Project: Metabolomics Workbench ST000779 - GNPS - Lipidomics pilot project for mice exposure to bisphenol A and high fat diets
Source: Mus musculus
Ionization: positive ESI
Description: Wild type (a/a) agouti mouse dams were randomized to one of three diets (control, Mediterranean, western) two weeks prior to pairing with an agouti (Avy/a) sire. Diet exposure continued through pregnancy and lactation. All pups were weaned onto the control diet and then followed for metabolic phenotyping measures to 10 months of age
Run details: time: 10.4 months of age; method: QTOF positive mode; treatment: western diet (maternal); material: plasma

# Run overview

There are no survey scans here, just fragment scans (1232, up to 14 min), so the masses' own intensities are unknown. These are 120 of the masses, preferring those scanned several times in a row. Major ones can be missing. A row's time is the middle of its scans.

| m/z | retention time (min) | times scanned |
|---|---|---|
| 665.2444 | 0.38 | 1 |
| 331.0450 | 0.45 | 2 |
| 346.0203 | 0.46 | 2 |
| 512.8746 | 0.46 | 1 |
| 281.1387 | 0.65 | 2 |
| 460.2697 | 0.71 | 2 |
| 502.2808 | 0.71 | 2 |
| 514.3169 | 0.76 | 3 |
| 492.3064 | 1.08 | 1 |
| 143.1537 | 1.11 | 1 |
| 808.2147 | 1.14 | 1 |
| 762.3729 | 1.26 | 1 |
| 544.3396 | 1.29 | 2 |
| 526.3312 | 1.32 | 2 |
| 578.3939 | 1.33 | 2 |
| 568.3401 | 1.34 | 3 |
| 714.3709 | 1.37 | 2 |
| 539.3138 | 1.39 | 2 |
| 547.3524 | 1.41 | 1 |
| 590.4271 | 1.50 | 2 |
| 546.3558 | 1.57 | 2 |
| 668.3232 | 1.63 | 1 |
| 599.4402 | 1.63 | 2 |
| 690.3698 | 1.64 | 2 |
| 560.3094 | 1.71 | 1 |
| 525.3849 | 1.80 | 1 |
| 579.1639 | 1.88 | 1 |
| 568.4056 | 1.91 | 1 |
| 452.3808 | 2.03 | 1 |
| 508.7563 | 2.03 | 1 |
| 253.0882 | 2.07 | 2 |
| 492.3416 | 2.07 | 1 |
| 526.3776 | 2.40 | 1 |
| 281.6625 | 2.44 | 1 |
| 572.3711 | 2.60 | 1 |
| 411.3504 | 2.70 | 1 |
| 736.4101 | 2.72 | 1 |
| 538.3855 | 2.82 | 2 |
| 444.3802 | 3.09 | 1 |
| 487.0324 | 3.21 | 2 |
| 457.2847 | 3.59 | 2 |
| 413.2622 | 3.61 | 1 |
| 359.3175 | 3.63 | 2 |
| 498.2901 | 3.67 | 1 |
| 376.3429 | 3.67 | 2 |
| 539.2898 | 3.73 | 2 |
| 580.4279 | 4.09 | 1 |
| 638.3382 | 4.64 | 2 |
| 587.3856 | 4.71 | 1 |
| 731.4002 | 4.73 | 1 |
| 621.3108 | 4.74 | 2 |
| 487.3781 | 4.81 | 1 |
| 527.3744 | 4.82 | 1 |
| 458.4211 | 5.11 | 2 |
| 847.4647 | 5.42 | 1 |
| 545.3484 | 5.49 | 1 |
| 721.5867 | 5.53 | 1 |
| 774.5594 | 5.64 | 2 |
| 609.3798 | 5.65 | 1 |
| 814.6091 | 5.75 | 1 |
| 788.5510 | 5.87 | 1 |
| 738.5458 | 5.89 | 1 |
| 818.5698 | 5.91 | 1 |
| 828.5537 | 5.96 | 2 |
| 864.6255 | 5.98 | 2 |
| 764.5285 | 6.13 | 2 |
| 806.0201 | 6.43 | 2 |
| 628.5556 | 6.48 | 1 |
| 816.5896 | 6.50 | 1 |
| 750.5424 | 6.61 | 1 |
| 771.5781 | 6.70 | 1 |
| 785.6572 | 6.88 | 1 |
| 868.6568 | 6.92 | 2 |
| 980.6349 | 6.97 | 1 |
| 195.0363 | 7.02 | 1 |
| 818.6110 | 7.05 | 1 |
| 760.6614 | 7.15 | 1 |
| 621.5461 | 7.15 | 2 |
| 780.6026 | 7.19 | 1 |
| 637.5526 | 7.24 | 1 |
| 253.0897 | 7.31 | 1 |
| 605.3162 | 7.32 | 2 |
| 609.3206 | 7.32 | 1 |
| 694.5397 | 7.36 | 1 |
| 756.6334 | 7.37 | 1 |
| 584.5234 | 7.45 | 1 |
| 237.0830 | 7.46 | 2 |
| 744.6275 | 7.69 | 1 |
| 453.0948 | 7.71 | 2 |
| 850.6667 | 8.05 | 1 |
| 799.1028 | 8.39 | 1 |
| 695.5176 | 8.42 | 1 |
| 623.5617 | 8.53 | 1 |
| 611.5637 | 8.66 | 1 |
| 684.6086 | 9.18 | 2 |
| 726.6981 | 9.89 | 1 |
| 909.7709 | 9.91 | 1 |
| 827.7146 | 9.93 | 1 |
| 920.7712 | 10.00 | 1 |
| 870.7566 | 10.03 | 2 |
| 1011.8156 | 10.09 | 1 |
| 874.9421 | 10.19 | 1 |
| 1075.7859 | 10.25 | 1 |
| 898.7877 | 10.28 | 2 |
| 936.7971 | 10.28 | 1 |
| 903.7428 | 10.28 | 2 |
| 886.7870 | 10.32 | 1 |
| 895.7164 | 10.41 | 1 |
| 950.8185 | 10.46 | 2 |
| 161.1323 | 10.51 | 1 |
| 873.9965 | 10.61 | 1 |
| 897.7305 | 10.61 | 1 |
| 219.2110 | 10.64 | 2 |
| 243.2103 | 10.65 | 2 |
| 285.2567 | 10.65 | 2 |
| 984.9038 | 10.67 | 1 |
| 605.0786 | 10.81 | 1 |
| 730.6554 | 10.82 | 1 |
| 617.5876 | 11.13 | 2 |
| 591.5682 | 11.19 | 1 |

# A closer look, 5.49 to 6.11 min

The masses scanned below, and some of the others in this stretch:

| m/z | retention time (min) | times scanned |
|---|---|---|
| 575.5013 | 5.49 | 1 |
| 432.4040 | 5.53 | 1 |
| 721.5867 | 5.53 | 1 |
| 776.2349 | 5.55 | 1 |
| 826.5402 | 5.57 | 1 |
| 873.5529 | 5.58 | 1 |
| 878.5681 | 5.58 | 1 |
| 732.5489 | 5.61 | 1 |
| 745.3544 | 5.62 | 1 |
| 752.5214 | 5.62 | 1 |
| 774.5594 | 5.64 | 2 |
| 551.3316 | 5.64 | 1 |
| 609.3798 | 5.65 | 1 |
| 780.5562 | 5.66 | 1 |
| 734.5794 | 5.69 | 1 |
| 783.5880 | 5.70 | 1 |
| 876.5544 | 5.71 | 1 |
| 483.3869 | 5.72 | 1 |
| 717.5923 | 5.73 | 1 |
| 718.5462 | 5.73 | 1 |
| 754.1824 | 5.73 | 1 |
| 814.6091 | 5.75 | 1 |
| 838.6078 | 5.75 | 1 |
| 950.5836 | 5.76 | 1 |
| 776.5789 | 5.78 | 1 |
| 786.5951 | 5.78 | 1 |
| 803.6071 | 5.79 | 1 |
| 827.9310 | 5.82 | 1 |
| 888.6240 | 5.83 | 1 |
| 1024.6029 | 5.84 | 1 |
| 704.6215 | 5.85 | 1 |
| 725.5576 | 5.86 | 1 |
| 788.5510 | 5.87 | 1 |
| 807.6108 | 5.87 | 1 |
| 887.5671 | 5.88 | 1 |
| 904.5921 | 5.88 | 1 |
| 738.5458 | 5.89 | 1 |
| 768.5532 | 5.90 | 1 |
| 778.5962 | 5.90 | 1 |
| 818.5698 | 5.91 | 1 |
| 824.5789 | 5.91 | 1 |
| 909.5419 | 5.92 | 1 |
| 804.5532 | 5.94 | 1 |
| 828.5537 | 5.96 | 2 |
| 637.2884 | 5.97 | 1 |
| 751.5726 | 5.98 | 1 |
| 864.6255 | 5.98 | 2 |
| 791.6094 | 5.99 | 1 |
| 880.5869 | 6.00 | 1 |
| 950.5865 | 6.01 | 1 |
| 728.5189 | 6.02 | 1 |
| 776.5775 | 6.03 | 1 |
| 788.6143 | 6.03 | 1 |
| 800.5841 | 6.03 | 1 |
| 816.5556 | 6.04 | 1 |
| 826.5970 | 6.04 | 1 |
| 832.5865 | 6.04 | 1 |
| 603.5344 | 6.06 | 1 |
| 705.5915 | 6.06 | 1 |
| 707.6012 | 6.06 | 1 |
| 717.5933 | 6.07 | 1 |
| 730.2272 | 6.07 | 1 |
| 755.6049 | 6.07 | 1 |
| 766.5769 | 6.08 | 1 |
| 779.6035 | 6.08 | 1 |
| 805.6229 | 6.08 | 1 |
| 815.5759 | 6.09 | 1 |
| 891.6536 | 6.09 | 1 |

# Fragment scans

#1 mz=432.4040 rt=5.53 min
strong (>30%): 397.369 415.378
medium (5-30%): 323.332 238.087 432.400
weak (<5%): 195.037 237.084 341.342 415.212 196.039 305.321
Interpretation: A weak lead: MG 22:0, C25H50O4, [M+NH4]+. Estimated probability 0.66.
Assigned peaks:
  415.378: C25H51O4+ (loss of NH3)
  397.369: C25H49O3+ (loss of H2O + NH3)
  341.342: C22H45O2+ (loss of C3H9NO2)
  323.332: C22H43O+

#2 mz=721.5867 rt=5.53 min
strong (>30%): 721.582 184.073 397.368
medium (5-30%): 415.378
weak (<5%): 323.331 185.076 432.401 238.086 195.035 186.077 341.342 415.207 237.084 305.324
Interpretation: A weak lead: SM 34:0;O3, C39H81N2O7P, [M+H]+. This scan alone may not settle the call. Estimated probability 0.69.
Assigned peaks:
  721.582: C39H82N2O7P+ (precursor)
  415.378: C25H51O4+
  397.368: C25H49O3+
  323.331: C22H43O+
  184.073: C5H15NO4P+

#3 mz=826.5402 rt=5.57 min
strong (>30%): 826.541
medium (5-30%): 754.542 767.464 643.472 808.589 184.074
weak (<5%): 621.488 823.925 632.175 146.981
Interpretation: Likely formula C46H78NO8P ([M+Na]+, ion C46H78NNaO8P+). Estimated probability 0.92.
Assigned peaks:
  826.541: C46H78NNaO8P+ (precursor)
  767.464: C43H69NaO8P+ (loss of C3H9N)

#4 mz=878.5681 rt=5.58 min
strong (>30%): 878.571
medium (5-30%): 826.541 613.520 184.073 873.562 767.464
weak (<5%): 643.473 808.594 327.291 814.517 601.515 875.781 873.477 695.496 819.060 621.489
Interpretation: Level 3: PC 44:12 | C52H80NO8P | [M+H]+. Sum composition; the individual chains are not resolved.
Assigned peaks:
  878.571: C52H81NO8P+ (precursor)
  826.541: C48H77NO8P+ (loss of C4H4)
  814.517: C50H73NO6P+
  767.464: C45H68O8P+ (loss of C7H13N)
  613.520: C40H69O4+
  327.291: C20H39O3+
  184.073: C5H15NO4P+

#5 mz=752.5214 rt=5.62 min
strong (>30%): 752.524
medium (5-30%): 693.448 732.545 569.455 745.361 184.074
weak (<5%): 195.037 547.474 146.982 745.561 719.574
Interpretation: Ion formula probably C40H76NNaO8P+. Estimated probability 0.65.
Assigned peaks:
  752.524: C40H76NNaO8P+ (precursor)
  693.448: C37H67NaO8P+ (loss of C3H9N)
  146.982: C2H5NaO4P+

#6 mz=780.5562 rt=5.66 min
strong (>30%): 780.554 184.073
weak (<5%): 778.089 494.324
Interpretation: Fragments are those of a phosphatidylcholine. Mass fits PC 36:5, C44H78NO8P, as [M+H]+.
Assigned peaks:
  780.554: C44H79NO8P+ (precursor)
  184.073: C5H15NO4P+

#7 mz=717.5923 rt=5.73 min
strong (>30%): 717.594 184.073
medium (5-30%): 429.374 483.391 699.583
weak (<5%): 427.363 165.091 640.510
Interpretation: Lipid: SM 35:1;O2 (C40H81N2O6P, [M+H]+). Sum composition; the individual chains are not resolved.
Assigned peaks:
  717.594: C40H82N2O6P+ (precursor)
  699.583: C40H80N2O5P+ (loss of H2O)
  483.391: C24H56N2O5P+
  184.073: C5H15NO4P+

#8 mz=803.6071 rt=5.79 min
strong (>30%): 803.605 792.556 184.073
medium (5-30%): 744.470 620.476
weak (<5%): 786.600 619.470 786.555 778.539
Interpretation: Ion formula probably C45H85N2NaO6P+. Another ion of the same compound would help confirm this.

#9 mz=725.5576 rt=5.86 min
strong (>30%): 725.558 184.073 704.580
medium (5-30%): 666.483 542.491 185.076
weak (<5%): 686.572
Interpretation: Likely formula C41H77N2O6P ([M+H]+, ion C41H78N2O6P+). Estimated probability 0.72.
Assigned peaks:
  725.558: C41H78N2O6P+ (precursor)
  666.483: C38H69NO6P+ (loss of C3H9N)
  184.073: C5H15NO4P+

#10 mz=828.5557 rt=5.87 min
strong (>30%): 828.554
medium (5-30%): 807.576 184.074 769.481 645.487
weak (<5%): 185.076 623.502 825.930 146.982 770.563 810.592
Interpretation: Ion formula probably C46H80NNaO8P+. Estimated probability 0.76. Class: Glycerophospholipids.
Assigned peaks:
  828.554: C46H80NNaO8P+ (precursor)
  769.481: C43H71NaO8P+ (loss of C3H9N)

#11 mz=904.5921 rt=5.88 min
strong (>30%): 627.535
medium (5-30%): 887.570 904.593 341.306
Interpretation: phosphatidylinositol; PI 38:4; C47H83O13P; [M+NH4]+. Only the total of carbons and double bonds is known.
Assigned peaks:
  904.593: C47H87NO13P+ (precursor)
  887.570: C47H84O13P+ (loss of NH3)
  627.535: C41H71O4+
  341.306: C21H41O3+

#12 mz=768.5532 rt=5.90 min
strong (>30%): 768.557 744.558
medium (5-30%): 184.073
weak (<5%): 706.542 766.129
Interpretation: Ion formula probably C43H79NO8P+.

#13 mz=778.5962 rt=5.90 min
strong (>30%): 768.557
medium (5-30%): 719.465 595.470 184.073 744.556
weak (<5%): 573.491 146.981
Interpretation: Ion formula probably C42H85NO9P+.

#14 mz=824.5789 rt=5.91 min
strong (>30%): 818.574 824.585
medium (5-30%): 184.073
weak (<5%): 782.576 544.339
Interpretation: Ion formula probably C46H83NO9P+.

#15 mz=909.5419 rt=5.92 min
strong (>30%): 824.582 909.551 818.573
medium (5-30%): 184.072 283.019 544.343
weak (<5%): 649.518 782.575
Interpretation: Comes out with scan 11, and together they fit one molecule, C47H83O13P, as [M+NH4]+ there and [M+Na]+ here. That would make the ion C47H83NaO13P+.

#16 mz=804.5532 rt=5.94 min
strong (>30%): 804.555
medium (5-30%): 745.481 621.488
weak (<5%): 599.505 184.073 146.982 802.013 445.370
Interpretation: Likely formula C44H80NO8P ([M+Na]+, ion C44H80NNaO8P+). Estimated probability 0.91. Class: Glycerophospholipids.
Assigned peaks:
  804.555: C44H80NNaO8P+ (precursor)
  745.481: C41H71NaO8P+ (loss of C3H9N)
  146.982: C2H5NaO4P+

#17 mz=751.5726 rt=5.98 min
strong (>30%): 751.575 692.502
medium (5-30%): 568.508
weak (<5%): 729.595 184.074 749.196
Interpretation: [M+Na]+ of SM 36:2;O2, C41H81N2O6P. Estimated probability 0.97.
Assigned peaks:
  751.575: C41H81N2NaO6P+ (precursor)
  692.502: C38H72NNaO6P+ (loss of C3H9N)

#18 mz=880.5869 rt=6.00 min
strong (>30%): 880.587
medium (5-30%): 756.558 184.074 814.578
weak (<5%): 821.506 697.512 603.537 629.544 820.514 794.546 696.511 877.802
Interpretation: Ion formula probably C52H83NO8P+. Estimated probability 0.55.
Assigned peaks:
  880.587: C52H83NO8P+ (precursor)
  814.578: C48H81NO7P+ (loss of C4H2O)
  794.546: C48H77NO6P+ (loss of C4H6O2)
  603.537: C39H71O4+
  184.074: C5H15NO4P+

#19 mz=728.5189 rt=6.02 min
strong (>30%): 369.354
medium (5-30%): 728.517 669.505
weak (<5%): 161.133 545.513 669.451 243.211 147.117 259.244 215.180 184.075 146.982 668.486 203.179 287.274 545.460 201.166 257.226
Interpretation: Ion formula probably C40H75NO8P+. This scan alone may not settle the call. Estimated probability 0.73.
Assigned peaks:
  728.517: C40H75NO8P+ (precursor)
  669.451: C37H66O8P+ (loss of C3H9N)
  545.513: C33H69O5+ (loss of C7H6NO3P)
  369.354: C27H45+
  161.133: C12H17+

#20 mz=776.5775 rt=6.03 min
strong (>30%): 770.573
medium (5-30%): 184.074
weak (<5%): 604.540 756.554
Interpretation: Ion formula probably C42H83NO9P+. Some main peaks are unassigned, so the spectrum may be mixed.

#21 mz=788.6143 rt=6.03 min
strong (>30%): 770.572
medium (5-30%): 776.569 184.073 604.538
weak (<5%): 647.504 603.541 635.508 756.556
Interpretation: Ion formula probably C44H87NO8P+. This scan alone may not settle the call. Some main peaks are unassigned, so the spectrum may be mixed.

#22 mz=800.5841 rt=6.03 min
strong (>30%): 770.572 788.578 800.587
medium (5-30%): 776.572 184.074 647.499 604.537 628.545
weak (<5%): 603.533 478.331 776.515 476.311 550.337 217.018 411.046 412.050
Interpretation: Probably PC 36:3;O, C44H82NO9P, as [M+H]+. This scan alone may not settle the call. Estimated probability 0.74.
Assigned peaks:
  800.587: C44H83NO9P+ (precursor)
  770.572: C43H81NO8P+ (loss of CH2O)
  628.545: C37H75NO4P+ (loss of C7H8O5)
  603.533: C39H71O4+ (loss of C5H12NO5P)
  478.331: C24H49NO6P+
  184.074: C5H15NO4P+

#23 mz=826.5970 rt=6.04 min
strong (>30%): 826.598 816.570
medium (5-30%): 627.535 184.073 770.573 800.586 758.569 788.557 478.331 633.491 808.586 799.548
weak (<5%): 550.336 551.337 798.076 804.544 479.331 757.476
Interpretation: Ion formula probably C46H85NO9P+. Estimated probability 0.64.
Assigned peaks:
  826.598: C46H85NO9P+ (precursor)
  808.586: C46H83NO8P+ (loss of H2O)
  800.586: C44H83NO9P+ (loss of C2H2)
  770.573: C43H81NO8P+ (loss of C3H4O)
  758.569: C42H81NO8P+ (loss of C4H4O)
  627.535: C41H71O4+ (loss of C5H14NO5P)
  551.337: C27H52O9P+
  479.331: C28H48O4P+
  478.331: C24H49NO6P+
  184.073: C5H15NO4P+

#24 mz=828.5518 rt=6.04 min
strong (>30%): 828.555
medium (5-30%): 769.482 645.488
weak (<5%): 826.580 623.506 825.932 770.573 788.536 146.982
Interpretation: Likely formula C46H80NO8P ([M+Na]+, ion C46H80NNaO8P+). Estimated probability 0.92. Class: Glycerophospholipids.
Assigned peaks:
  828.555: C46H80NNaO8P+ (precursor)
  769.482: C43H71NaO8P+ (loss of C3H9N)

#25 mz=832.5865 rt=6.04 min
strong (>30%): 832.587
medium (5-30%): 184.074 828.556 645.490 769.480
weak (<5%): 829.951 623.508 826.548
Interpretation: phosphatidylcholine; PC 40:7; C48H82NO8P; [M+H]+. Sum composition; the individual chains are not resolved.
Assigned peaks:
  832.587: C48H83NO8P+ (precursor)
  623.508: C41H67O4+
  184.074: C5H15NO4P+

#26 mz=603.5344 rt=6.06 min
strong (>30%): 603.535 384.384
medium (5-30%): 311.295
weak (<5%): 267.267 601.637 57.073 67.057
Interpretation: Ranked ion formulas (unconfirmed): C34H71N2O6+ 0.11. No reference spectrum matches.

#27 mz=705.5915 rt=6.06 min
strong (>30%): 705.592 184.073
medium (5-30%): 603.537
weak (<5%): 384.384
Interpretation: Lipid: SM 34:0;O2 (C39H81N2O6P, [M+H]+).
Assigned peaks:
  705.592: C39H82N2O6P+ (precursor)
  384.384: C24H50NO2+
  184.073: C5H15NO4P+

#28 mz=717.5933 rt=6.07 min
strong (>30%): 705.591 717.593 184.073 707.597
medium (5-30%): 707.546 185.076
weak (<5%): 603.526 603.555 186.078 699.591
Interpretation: sphingomyelin; SM 35:1;O2; C40H81N2O6P; [M+H]+. Only the total of carbons and double bonds is known.
Assigned peaks:
  717.593: C40H82N2O6P+ (precursor)
  184.073: C5H15NO4P+

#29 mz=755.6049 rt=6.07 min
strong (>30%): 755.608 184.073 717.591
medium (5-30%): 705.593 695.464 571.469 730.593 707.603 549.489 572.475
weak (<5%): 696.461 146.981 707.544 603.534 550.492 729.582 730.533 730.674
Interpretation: Ion formula probably C43H84N2O6P+. Estimated probability 0.72.
Assigned peaks:
  755.608: C43H84N2O6P+ (precursor)
  717.591: C40H82N2O6P+ (loss of C3H2)
  705.593: C39H82N2O6P+ (loss of C4H2)
  184.073: C5H15NO4P+

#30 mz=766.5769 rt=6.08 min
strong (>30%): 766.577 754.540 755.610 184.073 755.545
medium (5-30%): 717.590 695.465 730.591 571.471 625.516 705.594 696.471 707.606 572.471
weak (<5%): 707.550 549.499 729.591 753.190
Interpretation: Level 3: PC O-36:5 | C44H80NO7P | [M+H]+. Only the total of carbons and double bonds is known.
Assigned peaks:
  766.577: C44H81NO7P+ (precursor)
  572.471: C36H62NO4+ (loss of C8H19O3P)
  571.471: C37H63O4+ (loss of C7H18NO3P)
  184.073: C5H15NO4P+

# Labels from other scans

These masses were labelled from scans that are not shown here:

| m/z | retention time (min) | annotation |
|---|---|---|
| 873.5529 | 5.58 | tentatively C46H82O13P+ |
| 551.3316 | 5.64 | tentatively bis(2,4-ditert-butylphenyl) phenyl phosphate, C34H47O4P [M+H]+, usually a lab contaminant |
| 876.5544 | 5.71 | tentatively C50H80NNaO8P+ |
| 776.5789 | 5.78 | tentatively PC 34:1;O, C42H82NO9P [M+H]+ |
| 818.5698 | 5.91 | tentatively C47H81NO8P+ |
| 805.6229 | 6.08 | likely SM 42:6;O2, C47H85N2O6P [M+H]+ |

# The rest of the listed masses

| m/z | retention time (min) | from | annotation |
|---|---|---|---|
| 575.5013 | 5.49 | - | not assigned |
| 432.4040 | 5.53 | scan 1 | tentatively MG 22:0, C25H50O4 [M+NH4]+ |
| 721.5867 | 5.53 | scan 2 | tentatively SM 34:0;O3, C39H81N2O7P [M+H]+ |
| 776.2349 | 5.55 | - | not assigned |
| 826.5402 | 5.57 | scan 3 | probably C46H78NO8P [M+Na]+ |
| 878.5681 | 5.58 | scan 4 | PC 44:12, C52H80NO8P [M+H]+ |
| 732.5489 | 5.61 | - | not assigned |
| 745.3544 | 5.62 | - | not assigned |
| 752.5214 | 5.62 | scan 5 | tentatively C40H76NNaO8P+ |
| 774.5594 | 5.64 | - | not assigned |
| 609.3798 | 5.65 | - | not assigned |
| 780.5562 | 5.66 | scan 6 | PC 36:5, C44H78NO8P [M+H]+ |
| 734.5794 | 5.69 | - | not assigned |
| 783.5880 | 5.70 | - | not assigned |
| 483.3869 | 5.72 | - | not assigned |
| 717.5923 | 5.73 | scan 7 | SM 35:1;O2, C40H81N2O6P [M+H]+ |
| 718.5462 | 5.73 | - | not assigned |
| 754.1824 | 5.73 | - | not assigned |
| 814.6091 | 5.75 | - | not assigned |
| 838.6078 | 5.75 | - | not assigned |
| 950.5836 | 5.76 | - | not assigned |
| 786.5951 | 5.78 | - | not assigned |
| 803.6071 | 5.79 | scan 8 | tentatively C45H85N2NaO6P+ |
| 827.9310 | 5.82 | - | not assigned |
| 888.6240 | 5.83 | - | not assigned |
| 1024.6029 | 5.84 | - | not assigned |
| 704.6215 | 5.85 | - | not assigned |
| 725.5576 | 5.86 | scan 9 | probably C41H77N2O6P [M+H]+ |
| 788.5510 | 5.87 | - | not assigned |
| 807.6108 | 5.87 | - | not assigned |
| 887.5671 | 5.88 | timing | probably [M+H]+ of the molecule that gives 904.5921 (PI 38:4) |
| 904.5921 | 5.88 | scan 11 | PI 38:4, C47H83O13P [M+NH4]+ |
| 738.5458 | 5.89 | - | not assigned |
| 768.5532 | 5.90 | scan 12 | tentatively C43H79NO8P+ |
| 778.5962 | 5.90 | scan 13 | tentatively C42H85NO9P+ |
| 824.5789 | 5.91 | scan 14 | tentatively C46H83NO9P+ |
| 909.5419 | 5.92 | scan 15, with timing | probably [M+Na]+ of the molecule that gives 904.5921 (PI 38:4) |
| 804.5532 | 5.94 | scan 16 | probably C44H80NO8P [M+Na]+ |
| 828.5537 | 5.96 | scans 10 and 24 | probably C46H80NO8P [M+Na]+ |
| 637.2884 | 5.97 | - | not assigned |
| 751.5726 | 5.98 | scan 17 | SM 36:2;O2, C41H81N2O6P [M+Na]+ |
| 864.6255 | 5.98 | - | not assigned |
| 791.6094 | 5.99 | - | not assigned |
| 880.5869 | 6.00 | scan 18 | tentatively C52H83NO8P+ |
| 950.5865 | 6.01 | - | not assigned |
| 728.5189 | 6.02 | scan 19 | tentatively C40H75NO8P+ |
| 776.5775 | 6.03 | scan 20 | tentatively C42H83NO9P+ (the spectrum may be mixed) |
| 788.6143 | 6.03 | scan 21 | tentatively C44H87NO8P+ (the spectrum may be mixed) |
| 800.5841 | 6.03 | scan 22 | likely PC 36:3;O, C44H82NO9P [M+H]+ |
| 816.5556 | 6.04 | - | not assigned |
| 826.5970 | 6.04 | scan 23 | tentatively C46H85NO9P+ |
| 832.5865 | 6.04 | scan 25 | PC 40:7, C48H82NO8P [M+H]+ |
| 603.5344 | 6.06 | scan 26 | not assigned |
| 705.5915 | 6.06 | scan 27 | SM 34:0;O2, C39H81N2O6P [M+H]+ |
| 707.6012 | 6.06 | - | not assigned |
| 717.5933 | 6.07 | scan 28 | SM 35:1;O2, C40H81N2O6P [M+H]+ |
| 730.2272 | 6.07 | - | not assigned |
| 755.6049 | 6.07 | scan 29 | tentatively C43H84N2O6P+ |
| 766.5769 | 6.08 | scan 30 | PC O-36:5, C44H80NO7P [M+H]+ |
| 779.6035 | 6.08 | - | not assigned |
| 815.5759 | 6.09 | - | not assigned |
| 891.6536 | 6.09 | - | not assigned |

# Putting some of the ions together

- At 5.88 min, 3 masses probably come from one molecule, PI 38:4 (C47H83O13P): 904.5921 [M+NH4]+, 887.5671 [M+H]+ and 909.5419 [M+Na]+.